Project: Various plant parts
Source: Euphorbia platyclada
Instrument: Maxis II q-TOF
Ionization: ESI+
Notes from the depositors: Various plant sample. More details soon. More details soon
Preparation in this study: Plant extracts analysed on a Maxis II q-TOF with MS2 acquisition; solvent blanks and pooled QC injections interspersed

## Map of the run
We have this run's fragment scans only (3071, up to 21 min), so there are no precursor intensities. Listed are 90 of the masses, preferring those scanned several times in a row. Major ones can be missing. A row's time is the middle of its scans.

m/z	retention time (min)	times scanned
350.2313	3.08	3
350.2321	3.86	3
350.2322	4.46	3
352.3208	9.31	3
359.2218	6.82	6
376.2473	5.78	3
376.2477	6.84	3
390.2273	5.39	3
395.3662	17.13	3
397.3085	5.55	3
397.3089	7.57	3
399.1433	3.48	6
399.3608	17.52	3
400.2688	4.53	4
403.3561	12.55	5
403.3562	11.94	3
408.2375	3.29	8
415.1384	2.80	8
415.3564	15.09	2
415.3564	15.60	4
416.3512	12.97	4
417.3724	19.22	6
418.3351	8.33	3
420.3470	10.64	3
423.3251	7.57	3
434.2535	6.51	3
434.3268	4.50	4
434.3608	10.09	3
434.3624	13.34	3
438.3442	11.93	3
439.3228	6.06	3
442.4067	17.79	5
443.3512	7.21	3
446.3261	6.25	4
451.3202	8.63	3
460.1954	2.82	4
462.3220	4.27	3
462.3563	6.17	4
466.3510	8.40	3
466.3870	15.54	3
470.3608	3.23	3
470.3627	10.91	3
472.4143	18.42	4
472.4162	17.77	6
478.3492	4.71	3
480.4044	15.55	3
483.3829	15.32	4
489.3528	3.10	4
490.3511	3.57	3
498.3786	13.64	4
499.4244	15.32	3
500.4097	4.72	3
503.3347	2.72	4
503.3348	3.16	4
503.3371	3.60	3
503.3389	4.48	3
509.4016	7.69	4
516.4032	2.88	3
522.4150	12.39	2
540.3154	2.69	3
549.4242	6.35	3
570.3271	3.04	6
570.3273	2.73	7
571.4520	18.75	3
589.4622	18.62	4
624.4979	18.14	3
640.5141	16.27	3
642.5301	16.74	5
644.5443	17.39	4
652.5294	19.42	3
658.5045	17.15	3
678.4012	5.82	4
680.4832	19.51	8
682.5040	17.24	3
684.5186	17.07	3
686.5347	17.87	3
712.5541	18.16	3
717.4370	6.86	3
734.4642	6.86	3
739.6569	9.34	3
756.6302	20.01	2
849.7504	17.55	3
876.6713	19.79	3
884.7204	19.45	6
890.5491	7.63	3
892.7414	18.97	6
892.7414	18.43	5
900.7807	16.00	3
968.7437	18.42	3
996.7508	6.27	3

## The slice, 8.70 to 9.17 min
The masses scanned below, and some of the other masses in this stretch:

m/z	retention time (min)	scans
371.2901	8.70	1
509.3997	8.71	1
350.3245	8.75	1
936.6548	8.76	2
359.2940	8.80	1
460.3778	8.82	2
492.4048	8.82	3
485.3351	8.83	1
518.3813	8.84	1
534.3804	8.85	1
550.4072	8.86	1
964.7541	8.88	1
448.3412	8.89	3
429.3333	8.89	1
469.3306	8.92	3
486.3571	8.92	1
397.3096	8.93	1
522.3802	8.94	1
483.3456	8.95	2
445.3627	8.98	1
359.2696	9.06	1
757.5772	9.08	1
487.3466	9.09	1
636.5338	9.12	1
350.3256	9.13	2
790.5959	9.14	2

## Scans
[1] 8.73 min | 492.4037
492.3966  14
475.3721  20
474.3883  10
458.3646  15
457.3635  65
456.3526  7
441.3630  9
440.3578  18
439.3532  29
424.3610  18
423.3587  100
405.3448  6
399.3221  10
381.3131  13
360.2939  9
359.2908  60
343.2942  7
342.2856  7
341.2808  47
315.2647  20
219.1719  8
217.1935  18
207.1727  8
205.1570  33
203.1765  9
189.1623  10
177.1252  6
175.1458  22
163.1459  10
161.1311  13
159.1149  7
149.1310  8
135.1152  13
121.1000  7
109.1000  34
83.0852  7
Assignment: Ion formula C30H54NO4+; adduct and structure open. Confidence 1.00.
Peaks:
  83.0852 = C6H11+
  109.1000 = C8H13+
  135.1152 = C10H15+
  159.1149 = C12H15+
  163.1459 = C12H19+
  175.1458 = C13H19+
  177.1252 = C12H17O+
  205.1570 = C14H21O+
  207.1727 = C14H23O+
  219.1719 = C15H23O+
  315.2647 = C22H35O+ loss of C8H19NO3
  359.2908 = C24H39O2+ loss of C6H15NO2
  381.3131 = C27H41O+
  399.3221 = C27H43O2+
  439.3532 = C30H47O2+ loss of 2 H2O + NH3
  457.3635 = C30H49O3+ loss of H2O + NH3
  474.3883 = C30H52NO3+ loss of H2O
  475.3721 = C30H51O4+ loss of NH3

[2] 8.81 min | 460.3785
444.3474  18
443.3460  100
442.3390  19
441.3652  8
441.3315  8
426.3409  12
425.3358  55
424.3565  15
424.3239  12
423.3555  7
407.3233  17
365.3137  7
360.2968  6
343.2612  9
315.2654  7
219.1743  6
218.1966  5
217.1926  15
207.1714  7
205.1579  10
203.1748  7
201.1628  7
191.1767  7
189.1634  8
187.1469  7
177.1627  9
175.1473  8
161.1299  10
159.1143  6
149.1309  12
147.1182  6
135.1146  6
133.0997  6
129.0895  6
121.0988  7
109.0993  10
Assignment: C29H50NO3+; most likely C29H46O3 as [M+NH4]+. No structure assigned. Confidence 0.96.
Peaks:
  109.0993 = C8H13+
  129.0895 = C7H13O2+
  147.1182 = C11H15+
  175.1473 = C13H19+
  187.1469 = C14H19+
  201.1628 = C15H21+
  205.1579 = C14H21O+
  207.1714 = C14H23O+
  219.1743 = C15H23O+
  315.2654 = C22H35O+ loss of C7H15NO2
  343.2612 = C23H35O2+ loss of C6H15NO
  424.3565 = C29H46NO+ loss of 2 H2O
  425.3358 = C29H45O2+ loss of H2O + NH3
  443.3460 = C29H47O3+ loss of NH3

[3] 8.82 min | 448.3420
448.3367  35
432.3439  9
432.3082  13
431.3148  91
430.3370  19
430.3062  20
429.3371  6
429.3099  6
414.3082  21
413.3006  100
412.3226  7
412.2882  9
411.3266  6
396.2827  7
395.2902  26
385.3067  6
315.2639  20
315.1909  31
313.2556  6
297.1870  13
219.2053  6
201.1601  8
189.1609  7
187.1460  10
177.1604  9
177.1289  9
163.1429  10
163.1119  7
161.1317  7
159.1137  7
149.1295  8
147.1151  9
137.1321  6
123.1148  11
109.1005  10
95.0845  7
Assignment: Ion formula probably C27H46NO4+. Confidence 0.83.
Peaks:
  95.0845 = C7H11+
  109.1005 = C8H13+
  123.1148 = C9H15+
  147.1151 = C11H15+
  163.1119 = C11H15O+
  177.1289 = C12H17O+
  187.1460 = C14H19+
  313.2556 = C22H33O+ loss of C5H13NO3
  315.2639 = C22H35O+ loss of C5H11NO3
  385.3067 = C26H41O2+ loss of CH5NO2
  395.2902 = C27H39O2+ loss of 2 H2O + NH3
  412.3226 = C27H42NO2+ loss of 2 H2O
  413.3006 = C27H41O3+ loss of H2O + NH3
  431.3148 = C27H43O4+ loss of NH3
  432.3082 = C26H42NO4+ loss of CH4
  448.3367 = C27H46NO4+ (precursor)

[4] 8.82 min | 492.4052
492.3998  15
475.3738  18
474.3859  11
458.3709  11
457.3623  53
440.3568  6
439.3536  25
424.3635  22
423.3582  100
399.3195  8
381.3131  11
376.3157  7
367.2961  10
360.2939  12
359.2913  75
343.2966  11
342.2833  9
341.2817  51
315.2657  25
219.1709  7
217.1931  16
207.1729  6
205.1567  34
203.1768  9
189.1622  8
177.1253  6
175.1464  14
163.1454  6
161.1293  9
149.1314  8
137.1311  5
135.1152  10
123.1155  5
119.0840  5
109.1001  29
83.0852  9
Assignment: Ion formula C30H54NO4+; adduct and structure open. Confidence 1.00.
Peaks:
  83.0852 = C6H11+
  109.1001 = C8H13+
  119.0840 = C9H11+
  123.1155 = C9H15+
  135.1152 = C10H15+
  175.1464 = C13H19+
  177.1253 = C12H17O+
  205.1567 = C14H21O+
  207.1729 = C14H23O+
  315.2657 = C22H35O+ loss of C8H19NO3
  343.2966 = C24H39O+ loss of C6H15NO3
  359.2913 = C24H39O2+ loss of C6H15NO2
  381.3131 = C27H41O+
  439.3536 = C30H47O2+ loss of 2 H2O + NH3
  457.3623 = C30H49O3+ loss of H2O + NH3
  475.3738 = C30H51O4+ loss of NH3
  492.3998 = C30H54NO4+ (precursor)

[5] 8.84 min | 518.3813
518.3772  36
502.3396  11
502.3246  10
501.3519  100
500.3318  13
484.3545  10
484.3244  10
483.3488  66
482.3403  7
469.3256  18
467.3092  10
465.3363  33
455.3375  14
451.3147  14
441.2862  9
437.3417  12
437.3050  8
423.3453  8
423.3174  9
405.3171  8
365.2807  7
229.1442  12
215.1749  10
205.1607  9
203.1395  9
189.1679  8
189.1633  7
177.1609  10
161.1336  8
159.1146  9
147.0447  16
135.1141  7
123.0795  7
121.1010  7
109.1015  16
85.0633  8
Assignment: Losses from the precursor: NH3 to 501.3519. Small ions: 109.1015 C8H13+.

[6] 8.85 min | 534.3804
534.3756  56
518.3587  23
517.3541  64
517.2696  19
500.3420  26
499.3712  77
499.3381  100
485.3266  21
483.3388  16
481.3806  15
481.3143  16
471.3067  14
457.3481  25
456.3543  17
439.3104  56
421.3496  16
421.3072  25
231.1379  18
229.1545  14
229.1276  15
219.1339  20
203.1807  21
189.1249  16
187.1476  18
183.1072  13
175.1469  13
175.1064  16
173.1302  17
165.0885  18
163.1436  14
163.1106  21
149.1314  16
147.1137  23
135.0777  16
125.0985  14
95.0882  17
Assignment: Losses from the precursor: NH3 to 517.3541, H2O + NH3 to 499.3381.

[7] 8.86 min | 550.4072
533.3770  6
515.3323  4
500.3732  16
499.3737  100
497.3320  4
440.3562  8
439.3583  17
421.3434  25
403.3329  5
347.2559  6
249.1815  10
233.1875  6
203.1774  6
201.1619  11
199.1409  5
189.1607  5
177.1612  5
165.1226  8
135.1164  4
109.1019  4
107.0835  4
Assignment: Ion formula C32H56NO6+; adduct and structure open. A better scan would help confirm this.

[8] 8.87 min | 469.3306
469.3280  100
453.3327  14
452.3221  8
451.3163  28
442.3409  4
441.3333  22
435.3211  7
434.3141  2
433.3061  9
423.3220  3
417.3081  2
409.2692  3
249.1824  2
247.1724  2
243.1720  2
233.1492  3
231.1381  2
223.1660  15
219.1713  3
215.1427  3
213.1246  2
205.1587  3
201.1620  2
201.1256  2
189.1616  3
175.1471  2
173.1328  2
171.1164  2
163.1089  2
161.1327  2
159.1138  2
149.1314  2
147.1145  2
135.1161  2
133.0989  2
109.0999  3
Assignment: Ion formula C30H45O4+; adduct and structure open. Confidence 1.00.
Peaks:
  109.0999 = C8H13+
  135.1161 = C10H15+
  171.1164 = C13H15+
  173.1328 = C13H17+
  175.1471 = C13H19+
  201.1256 = C14H17O+
  201.1620 = C15H21+
  205.1587 = C14H21O+
  213.1246 = C15H17O+
  215.1427 = C15H19O+
  219.1713 = C15H23O+
  231.1381 = C15H19O2+
  243.1720 = C17H23O+
  249.1824 = C16H25O2+
  409.2692 = C27H37O3+ loss of C3H8O
  423.3220 = C29H43O2+ loss of CH2O2
  433.3061 = C30H41O2+ loss of 2 H2O
  441.3333 = C29H45O3+ loss of CO
  451.3163 = C30H43O3+ loss of H2O
  469.3280 = C30H45O4+ (precursor)

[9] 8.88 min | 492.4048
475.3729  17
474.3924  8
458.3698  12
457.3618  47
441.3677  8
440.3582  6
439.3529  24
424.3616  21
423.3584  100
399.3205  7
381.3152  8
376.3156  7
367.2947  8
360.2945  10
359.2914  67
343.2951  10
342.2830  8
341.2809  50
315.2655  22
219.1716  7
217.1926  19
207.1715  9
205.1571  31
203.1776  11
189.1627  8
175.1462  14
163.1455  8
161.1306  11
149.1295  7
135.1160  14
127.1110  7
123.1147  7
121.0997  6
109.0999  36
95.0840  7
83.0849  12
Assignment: Ion formula C30H54NO4+; adduct and structure open. Confidence 1.00.
Peaks:
  83.0849 = C6H11+
  95.0840 = C7H11+
  109.0999 = C8H13+
  123.1147 = C9H15+
  127.1110 = C8H15O+
  135.1160 = C10H15+
  175.1462 = C13H19+
  205.1571 = C14H21O+
  207.1715 = C14H23O+
  219.1716 = C15H23O+
  315.2655 = C22H35O+ loss of C8H19NO3
  343.2951 = C24H39O+ loss of C6H15NO3
  359.2914 = C24H39O2+ loss of C6H15NO2
  381.3152 = C27H41O+
  399.3205 = C27H43O2+
  439.3529 = C30H47O2+ loss of 2 H2O + NH3
  457.3618 = C30H49O3+ loss of H2O + NH3
  474.3924 = C30H52NO3+ loss of H2O
  475.3729 = C30H51O4+ loss of NH3

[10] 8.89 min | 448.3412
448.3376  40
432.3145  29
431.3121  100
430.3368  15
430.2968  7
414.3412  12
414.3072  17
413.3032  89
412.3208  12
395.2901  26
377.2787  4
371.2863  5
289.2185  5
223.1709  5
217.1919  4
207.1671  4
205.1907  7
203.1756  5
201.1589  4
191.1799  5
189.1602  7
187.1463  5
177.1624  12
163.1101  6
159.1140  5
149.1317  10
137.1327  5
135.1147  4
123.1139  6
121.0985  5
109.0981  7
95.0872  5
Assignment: C27H46NO4+; most likely C27H42O4 as [M+NH4]+. No structure assigned. Confidence 0.86.
Peaks:
  95.0872 = C7H11+
  135.1147 = C10H15+
  163.1101 = C11H15O+
  187.1463 = C14H19+
  223.1709 = C14H23O2+
  289.2185 = C19H29O2+ loss of C8H17NO2
  377.2787 = C27H37O+
  395.2901 = C27H39O2+ loss of 2 H2O + NH3
  412.3208 = C27H42NO2+ loss of 2 H2O
  413.3032 = C27H41O3+ loss of H2O + NH3
  431.3121 = C27H43O4+ loss of NH3
  448.3376 = C27H46NO4+ (precursor)

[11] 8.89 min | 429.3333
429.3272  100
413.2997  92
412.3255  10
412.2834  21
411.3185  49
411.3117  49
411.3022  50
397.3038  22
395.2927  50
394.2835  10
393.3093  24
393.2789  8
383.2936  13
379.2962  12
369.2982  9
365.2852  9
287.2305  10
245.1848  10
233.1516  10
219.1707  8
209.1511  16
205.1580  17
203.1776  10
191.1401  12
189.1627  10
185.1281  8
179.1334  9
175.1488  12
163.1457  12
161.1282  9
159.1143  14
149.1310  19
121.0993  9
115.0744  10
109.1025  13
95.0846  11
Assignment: Losses from the precursor: CH4O to 397.3038, 2 H2O to 393.3093, C2H6O to 383.2936. Small ions: 109.1025 C8H13+.

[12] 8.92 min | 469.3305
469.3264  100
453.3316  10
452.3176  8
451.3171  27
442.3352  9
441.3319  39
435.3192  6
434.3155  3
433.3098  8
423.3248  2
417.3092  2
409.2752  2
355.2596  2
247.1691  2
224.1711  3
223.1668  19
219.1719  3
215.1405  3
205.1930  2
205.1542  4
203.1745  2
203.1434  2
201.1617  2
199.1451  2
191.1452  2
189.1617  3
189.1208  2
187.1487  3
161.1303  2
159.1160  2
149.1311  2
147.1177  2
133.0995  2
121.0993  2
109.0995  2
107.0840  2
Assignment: Ion formula C30H45O4+; adduct and structure open. Confidence 1.00.
Peaks:
  107.0840 = C8H11+
  109.0995 = C8H13+
  147.1177 = C11H15+
  159.1160 = C12H15+
  187.1487 = C14H19+
  201.1617 = C15H21+
  203.1434 = C14H19O+
  215.1405 = C15H19O+
  219.1719 = C15H23O+
  223.1668 = C14H23O2+
  247.1691 = C16H23O2+
  355.2596 = C24H35O2+ loss of C6H10O2
  409.2752 = C27H37O3+ loss of C3H8O
  423.3248 = C29H43O2+ loss of CH2O2
  433.3098 = C30H41O2+ loss of 2 H2O
  441.3319 = C29H45O3+ loss of CO
  451.3171 = C30H43O3+ loss of H2O
  469.3264 = C30H45O4+ (precursor)

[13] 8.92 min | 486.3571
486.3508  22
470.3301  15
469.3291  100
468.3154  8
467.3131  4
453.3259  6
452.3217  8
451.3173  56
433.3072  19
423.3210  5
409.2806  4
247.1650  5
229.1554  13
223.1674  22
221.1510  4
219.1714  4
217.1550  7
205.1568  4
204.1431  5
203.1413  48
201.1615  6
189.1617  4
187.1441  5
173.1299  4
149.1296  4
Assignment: Ion formula probably C30H48NO4+. Confidence 0.56.
Peaks:
  201.1615 = C15H21+
  203.1413 = C14H19O+
  205.1568 = C14H21O+
  219.1714 = C15H23O+
  221.1510 = C14H21O2+
  223.1674 = C14H23O2+
  423.3210 = C29H43O2+ loss of CH5NO2
  433.3072 = C30H41O2+ loss of 2 H2O + NH3
  451.3173 = C30H43O3+ loss of H2O + NH3
  469.3291 = C30H45O4+ loss of NH3

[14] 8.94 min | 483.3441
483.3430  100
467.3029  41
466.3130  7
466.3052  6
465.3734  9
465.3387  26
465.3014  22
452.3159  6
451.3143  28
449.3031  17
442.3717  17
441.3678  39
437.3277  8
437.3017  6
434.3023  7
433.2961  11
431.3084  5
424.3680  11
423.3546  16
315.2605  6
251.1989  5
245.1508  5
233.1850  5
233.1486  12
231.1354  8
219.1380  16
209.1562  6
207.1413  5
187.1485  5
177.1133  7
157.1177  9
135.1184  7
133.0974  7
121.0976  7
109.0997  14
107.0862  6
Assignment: Ion formula probably C31H47O4+. A better scan would help confirm this.

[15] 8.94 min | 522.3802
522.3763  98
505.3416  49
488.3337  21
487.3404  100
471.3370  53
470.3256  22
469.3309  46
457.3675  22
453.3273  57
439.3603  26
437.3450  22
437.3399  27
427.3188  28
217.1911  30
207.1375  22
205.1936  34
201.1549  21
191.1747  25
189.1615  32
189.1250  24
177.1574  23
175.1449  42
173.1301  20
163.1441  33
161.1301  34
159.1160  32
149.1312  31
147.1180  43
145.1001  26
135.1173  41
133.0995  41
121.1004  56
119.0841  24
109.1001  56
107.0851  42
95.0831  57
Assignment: Ion formula probably C30H52NO6+. Confidence 0.79.
Peaks:
  107.0851 = C8H11+
  109.1001 = C8H13+
  119.0841 = C9H11+
  135.1173 = C10H15+
  145.1001 = C11H13+
  147.1180 = C11H15+
  159.1160 = C12H15+
  173.1301 = C13H17+
  189.1250 = C13H17O+
  207.1375 = C13H19O2+
  427.3188 = C28H43O3+
  469.3309 = C30H45O4+ loss of 2 H2O + NH3
  470.3256 = C29H44NO4+
  487.3404 = C30H47O5+ loss of H2O + NH3
  488.3337 = C29H46NO5+
  522.3763 = C30H52NO6+ (precursor)

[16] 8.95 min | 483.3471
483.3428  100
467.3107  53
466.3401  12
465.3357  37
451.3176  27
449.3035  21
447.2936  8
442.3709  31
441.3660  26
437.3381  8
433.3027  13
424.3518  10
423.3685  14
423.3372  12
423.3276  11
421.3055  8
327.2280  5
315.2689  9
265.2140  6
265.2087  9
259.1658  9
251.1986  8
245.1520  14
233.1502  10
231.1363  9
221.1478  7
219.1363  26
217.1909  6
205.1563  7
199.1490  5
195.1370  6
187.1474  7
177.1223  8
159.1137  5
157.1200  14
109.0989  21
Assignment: Ion formula probably C31H47O4+. Confidence 0.87.
Peaks:
  187.1474 = C14H19+
  195.1370 = C12H19O2+
  199.1490 = C15H19+
  205.1563 = C14H21O+
  219.1363 = C14H19O2+
  231.1363 = C15H19O2+
  245.1520 = C16H21O2+
  251.1986 = C16H27O2+
  259.1658 = C17H23O2+
  265.2140 = C17H29O2+
  315.2689 = C22H35O+ loss of C9H12O3
  327.2280 = C22H31O2+ loss of C9H16O2
  421.3055 = C29H41O2+ loss of C2H6O2
  423.3276 = C29H43O2+ loss of C2H4O2
  437.3381 = C30H45O2+ loss of CH2O2
  449.3035 = C30H41O3+
  451.3176 = C30H43O3+ loss of CH4O
  465.3357 = C31H45O3+ loss of H2O
  467.3107 = C30H43O4+ loss of CH4
  483.3428 = C31H47O4+ (precursor)

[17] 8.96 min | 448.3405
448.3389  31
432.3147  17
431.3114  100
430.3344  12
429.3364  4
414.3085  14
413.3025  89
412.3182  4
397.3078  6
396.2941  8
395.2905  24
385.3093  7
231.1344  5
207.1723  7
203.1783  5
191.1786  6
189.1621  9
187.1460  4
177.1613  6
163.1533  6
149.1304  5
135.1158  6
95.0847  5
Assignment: C27H46NO4+; most likely C27H42O4 as [M+NH4]+. No structure assigned. Confidence 0.87.
Peaks:
  95.0847 = C7H11+
  135.1158 = C10H15+
  187.1460 = C14H19+
  207.1723 = C14H23O+
  385.3093 = C26H41O2+ loss of CH5NO2
  395.2905 = C27H39O2+ loss of 2 H2O + NH3
  412.3182 = C27H42NO2+ loss of 2 H2O
  413.3025 = C27H41O3+ loss of H2O + NH3
  430.3344 = C27H44NO3+ loss of H2O
  431.3114 = C27H43O4+ loss of NH3
  448.3389 = C27H46NO4+ (precursor)

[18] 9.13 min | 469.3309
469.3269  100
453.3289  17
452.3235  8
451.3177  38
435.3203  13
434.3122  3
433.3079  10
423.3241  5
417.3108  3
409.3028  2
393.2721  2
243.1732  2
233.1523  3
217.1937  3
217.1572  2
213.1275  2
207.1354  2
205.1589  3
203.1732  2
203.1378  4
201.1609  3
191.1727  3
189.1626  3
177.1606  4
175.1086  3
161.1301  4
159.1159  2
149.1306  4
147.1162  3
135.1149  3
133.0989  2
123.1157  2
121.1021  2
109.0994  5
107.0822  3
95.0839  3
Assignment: Ion formula C30H45O4+; adduct and structure open. Confidence 1.00.
Peaks:
  95.0839 = C7H11+
  109.0994 = C8H13+
  123.1157 = C9H15+
  135.1149 = C10H15+
  147.1162 = C11H15+
  159.1159 = C12H15+
  201.1609 = C15H21+
  205.1589 = C14H21O+
  207.1354 = C13H19O2+
  213.1275 = C15H17O+
  217.1572 = C15H21O+
  233.1523 = C15H21O2+
  243.1732 = C17H23O+
  423.3241 = C29H43O2+ loss of CH2O2
  433.3079 = C30H41O2+ loss of 2 H2O
  451.3177 = C30H43O3+ loss of H2O
  469.3269 = C30H45O4+ (precursor)

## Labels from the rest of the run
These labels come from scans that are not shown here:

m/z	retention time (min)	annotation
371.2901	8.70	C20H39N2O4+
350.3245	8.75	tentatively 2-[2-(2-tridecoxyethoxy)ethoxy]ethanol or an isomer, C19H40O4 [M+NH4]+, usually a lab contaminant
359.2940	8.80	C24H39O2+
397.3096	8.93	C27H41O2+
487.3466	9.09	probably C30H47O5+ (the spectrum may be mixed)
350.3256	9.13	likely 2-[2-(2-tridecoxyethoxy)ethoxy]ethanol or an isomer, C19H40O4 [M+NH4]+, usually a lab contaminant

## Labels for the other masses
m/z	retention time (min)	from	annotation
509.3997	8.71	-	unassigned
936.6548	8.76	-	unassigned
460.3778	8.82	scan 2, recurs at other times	probably C29H46O3 [M+NH4]+ (perhaps background, or a peak's tail)
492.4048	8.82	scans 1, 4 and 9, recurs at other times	C30H54NO4+ (perhaps background, or a peak's tail)
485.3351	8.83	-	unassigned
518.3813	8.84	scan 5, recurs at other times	unassigned (perhaps background, or a peak's tail)
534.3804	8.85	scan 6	unassigned
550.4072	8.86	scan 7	probably C32H56NO6+
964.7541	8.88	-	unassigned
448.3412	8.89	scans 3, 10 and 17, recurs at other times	probably C27H42O4 [M+NH4]+ (perhaps background, or a peak's tail)
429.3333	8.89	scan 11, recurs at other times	unassigned (perhaps background, or a peak's tail)
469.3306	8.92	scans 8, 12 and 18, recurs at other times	C30H45O4+ (perhaps background, or a peak's tail)
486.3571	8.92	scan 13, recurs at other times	tentatively C30H48NO4+ (perhaps background, or a peak's tail)
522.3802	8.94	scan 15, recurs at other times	tentatively C30H52NO6+ (perhaps background, or a peak's tail)
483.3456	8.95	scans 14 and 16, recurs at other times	tentatively C31H47O4+ (perhaps background, or a peak's tail)
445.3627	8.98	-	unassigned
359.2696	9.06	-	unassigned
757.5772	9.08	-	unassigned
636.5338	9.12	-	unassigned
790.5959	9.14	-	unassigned